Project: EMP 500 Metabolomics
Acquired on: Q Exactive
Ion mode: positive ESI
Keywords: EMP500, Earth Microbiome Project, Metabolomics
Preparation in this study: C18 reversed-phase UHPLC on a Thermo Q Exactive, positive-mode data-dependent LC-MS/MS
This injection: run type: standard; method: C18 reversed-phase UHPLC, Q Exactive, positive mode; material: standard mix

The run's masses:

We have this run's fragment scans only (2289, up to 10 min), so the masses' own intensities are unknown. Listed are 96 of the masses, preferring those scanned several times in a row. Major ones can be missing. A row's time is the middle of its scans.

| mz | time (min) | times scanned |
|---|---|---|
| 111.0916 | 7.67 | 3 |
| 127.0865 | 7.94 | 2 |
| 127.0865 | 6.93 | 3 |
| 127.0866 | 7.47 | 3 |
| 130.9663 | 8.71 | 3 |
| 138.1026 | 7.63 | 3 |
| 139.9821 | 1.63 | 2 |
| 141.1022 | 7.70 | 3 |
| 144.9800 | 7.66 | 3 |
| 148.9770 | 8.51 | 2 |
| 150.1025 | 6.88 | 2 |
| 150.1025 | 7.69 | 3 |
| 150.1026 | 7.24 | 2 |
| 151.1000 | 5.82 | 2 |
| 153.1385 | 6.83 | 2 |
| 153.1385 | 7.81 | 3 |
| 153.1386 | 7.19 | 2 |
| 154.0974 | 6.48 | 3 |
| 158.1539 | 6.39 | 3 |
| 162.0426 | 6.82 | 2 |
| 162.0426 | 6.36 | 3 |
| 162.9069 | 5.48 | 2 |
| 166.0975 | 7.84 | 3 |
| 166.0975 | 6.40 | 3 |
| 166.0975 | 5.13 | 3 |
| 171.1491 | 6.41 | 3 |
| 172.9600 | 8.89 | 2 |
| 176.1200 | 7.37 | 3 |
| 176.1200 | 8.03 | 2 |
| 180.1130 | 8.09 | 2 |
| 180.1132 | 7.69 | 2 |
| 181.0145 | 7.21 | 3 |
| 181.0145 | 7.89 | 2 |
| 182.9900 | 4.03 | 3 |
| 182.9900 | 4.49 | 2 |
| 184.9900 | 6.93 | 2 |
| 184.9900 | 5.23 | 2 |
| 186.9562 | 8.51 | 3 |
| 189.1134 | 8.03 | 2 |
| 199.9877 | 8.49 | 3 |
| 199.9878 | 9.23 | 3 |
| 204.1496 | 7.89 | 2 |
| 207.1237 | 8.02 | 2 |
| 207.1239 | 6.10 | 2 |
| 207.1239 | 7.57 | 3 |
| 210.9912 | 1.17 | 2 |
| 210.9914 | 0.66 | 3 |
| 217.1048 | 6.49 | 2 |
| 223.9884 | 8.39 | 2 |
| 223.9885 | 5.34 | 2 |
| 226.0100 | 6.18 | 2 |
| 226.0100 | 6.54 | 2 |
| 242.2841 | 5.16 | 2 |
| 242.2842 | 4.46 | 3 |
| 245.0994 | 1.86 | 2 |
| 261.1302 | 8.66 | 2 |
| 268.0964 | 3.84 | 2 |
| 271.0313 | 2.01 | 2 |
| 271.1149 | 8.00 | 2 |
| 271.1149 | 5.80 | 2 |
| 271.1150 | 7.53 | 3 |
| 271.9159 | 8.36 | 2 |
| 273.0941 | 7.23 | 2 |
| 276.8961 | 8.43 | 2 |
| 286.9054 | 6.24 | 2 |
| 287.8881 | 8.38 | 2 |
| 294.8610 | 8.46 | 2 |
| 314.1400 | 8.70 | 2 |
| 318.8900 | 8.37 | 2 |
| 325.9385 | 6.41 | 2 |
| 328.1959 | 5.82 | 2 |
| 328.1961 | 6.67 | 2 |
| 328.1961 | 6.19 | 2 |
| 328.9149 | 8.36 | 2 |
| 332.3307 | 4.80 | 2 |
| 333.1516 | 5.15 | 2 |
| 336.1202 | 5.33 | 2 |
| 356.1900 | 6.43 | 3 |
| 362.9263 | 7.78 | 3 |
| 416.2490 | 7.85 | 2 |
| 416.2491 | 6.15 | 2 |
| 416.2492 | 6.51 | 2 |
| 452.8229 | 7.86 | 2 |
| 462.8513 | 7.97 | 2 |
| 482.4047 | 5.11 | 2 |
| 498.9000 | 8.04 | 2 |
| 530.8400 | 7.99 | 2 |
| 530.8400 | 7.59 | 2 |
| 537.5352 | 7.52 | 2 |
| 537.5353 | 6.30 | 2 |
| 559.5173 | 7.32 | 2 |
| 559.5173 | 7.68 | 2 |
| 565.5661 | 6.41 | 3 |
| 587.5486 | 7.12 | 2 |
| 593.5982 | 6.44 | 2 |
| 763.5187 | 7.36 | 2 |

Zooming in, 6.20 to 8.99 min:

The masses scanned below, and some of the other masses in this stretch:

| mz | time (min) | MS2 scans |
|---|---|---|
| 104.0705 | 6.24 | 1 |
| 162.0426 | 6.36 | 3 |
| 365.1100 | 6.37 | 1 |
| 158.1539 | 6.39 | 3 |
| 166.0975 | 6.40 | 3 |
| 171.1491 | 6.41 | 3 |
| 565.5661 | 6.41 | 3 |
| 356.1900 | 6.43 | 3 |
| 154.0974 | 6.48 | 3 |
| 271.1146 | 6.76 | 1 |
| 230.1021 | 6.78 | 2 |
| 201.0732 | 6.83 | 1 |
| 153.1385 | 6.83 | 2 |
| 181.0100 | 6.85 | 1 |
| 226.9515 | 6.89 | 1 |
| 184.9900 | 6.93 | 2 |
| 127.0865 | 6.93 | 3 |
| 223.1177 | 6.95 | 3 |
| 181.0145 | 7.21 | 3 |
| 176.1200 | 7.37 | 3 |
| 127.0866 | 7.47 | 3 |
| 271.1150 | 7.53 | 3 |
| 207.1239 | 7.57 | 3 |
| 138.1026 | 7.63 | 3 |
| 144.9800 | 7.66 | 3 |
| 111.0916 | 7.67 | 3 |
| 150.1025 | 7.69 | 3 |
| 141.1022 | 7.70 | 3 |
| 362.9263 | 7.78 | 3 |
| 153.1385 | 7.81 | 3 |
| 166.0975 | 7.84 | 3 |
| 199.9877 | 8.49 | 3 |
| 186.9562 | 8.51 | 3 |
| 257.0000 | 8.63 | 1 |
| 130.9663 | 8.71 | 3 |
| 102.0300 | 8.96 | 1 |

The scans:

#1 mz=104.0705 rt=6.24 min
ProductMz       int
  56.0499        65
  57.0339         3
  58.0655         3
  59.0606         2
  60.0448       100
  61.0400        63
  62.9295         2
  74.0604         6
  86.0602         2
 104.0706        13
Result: C4H10NO2+; most likely C4H9NO2 as [M+H]+. No structure assigned.
Assigned peaks:
- 56.0499 C3H6N+
- 60.0448 C2H6NO+
- 74.0604 C3H8NO+
- 104.0706 C4H10NO2+ (precursor)

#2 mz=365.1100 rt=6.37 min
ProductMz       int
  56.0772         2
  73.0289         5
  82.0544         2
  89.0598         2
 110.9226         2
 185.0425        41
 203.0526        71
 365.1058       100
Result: Fragments with one fitting formula: 73.0289 C3H5O2+. Candidate ion formulas, none certain: C18H16F3N2O3+ 0.38. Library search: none.

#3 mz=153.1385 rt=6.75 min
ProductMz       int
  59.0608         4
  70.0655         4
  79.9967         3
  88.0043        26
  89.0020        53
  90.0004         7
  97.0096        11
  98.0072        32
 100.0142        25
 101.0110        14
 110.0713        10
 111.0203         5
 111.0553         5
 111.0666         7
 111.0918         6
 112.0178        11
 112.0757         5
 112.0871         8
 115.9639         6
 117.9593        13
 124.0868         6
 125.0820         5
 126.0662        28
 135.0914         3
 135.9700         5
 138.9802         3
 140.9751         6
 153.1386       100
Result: Ion formula probably C9H17N2+. A better scan would help confirm this. Some main peaks are unassigned, so the spectrum may be mixed.

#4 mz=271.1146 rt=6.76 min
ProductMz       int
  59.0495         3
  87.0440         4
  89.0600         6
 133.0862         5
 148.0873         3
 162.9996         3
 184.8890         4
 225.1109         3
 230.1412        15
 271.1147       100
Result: Reads as inorganic or metal-containing ion. A better scan would help confirm this.

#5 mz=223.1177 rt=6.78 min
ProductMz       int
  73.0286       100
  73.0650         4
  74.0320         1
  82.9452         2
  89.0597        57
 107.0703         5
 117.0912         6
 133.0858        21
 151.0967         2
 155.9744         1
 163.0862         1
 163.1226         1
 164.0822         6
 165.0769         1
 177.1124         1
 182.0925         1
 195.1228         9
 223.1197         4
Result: [M+H]+ of C9H18O6; best candidate, uncertain: 2-[2-[2-(2-hydroxyethoxy)ethoxy]ethoxy]ethyl formate, O=COCCOCCOCCOCCO.
Candidates for C9H18O6 [M+H]+, with the chance of each:
- 2-[2-[2-(2-hydroxyethoxy)ethoxy]ethoxy]ethyl formate, O=COCCOCCOCCOCCO, p=54%
- none of these, p=46%
Assigned peaks:
- 73.0286 C3H5O2+
- 73.0650 C4H9O+
- 89.0597 C4H9O2+
- 107.0703 C4H11O3+
- 117.0912 C6H13O2+
- 195.1228 C8H19O5+
- 223.1197 C9H19O6+ (precursor)

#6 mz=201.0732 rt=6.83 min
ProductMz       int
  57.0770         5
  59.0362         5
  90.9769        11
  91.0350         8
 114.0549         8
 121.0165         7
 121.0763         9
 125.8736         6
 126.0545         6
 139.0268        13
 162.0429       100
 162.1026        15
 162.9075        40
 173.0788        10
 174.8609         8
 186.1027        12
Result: Fragments with one fitting formula: 121.0763 C7H9N2+. No confident formula. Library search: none.

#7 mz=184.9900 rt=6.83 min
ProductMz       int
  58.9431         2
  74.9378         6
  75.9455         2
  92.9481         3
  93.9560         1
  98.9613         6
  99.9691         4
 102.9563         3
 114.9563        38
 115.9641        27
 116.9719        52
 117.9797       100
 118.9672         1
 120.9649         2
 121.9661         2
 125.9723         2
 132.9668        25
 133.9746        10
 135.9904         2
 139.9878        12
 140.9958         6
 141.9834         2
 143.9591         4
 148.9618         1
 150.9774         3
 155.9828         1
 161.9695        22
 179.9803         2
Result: Reads as inorganic or metal-containing ion.

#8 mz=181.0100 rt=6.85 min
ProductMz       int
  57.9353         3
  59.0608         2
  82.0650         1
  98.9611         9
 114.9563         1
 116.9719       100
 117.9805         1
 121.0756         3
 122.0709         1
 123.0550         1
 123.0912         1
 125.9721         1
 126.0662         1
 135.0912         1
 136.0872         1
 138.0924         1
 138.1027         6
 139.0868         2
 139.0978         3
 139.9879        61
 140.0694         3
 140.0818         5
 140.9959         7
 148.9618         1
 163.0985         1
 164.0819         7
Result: Reads as inorganic or metal-containing ion. A better scan would help confirm this.

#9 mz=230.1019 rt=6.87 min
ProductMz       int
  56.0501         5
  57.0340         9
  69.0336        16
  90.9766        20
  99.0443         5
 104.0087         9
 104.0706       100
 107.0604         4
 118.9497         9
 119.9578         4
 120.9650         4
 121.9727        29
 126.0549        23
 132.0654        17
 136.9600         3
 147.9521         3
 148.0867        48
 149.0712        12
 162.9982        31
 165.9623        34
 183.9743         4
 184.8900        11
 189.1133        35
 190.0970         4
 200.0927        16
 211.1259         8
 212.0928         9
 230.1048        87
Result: Ion formula probably C10H16NO5+. The call may need more than this one scan.

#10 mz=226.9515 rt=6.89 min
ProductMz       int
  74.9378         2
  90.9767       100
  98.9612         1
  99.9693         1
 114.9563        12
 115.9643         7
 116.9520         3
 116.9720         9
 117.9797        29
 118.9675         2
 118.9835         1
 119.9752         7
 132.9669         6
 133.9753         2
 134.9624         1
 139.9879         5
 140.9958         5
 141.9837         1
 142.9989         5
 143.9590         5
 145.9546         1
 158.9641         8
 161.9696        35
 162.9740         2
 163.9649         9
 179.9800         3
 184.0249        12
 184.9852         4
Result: Reads as salt cluster ion.

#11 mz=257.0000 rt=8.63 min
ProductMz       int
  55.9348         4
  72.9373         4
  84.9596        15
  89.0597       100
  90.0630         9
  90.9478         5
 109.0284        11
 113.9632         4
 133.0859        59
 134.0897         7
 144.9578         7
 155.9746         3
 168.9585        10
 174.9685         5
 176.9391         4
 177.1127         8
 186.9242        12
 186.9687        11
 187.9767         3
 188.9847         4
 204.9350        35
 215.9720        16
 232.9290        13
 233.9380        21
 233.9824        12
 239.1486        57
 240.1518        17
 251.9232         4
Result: Reads as inorganic or metal-containing ion.

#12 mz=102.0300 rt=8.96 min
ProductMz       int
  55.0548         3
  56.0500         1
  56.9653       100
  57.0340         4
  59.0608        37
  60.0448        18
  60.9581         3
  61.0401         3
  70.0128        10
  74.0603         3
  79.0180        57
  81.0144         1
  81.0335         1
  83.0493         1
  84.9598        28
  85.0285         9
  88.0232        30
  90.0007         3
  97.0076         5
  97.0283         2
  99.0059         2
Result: Fragments with one fitting formula: 85.0285 C4H5O2+. No confident formula. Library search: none.

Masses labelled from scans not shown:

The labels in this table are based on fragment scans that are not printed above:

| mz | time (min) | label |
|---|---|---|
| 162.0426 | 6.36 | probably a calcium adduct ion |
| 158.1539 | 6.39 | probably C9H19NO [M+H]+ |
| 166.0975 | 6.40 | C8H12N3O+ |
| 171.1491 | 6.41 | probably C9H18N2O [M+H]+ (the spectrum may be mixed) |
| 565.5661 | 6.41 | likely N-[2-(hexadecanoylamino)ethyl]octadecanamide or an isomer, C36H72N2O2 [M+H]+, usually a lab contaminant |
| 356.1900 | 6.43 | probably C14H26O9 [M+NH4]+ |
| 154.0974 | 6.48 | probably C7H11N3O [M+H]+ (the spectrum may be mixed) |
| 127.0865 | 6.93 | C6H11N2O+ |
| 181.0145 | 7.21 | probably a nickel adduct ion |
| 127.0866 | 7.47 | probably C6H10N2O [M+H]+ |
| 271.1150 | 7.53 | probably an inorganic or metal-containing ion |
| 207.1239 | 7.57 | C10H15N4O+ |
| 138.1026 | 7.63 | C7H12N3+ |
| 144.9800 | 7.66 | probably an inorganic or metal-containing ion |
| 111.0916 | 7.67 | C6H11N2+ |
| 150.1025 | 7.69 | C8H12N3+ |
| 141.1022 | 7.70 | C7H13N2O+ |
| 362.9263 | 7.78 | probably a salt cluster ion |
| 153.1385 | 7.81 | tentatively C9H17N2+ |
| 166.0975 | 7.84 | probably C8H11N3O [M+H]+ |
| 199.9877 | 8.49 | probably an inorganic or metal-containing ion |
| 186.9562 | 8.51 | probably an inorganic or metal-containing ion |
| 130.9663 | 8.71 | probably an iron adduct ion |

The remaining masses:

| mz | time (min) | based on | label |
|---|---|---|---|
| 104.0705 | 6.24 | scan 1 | probably C4H9NO2 [M+H]+ |
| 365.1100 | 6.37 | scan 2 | unknown |
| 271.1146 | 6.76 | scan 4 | probably an inorganic or metal-containing ion |
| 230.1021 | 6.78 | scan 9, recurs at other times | tentatively C10H16NO5+ (perhaps background, or a peak's tail) |
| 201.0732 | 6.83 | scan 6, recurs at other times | unknown (perhaps background, or a peak's tail) |
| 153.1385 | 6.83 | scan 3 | tentatively C9H17N2+ (the spectrum may be mixed) |
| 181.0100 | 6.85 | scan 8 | probably an inorganic or metal-containing ion |
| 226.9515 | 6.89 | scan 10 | probably a salt cluster ion |
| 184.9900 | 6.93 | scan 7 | probably an inorganic or metal-containing ion |
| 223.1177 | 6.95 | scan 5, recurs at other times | tentatively 2-[2-[2-(2-hydroxyethoxy)ethoxy]ethoxy]ethyl formate, C9H18O6 [M+H]+, usually a lab contaminant (perhaps background, or a peak's tail) |
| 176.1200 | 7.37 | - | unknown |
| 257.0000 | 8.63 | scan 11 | probably an inorganic or metal-containing ion |
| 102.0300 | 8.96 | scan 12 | unknown |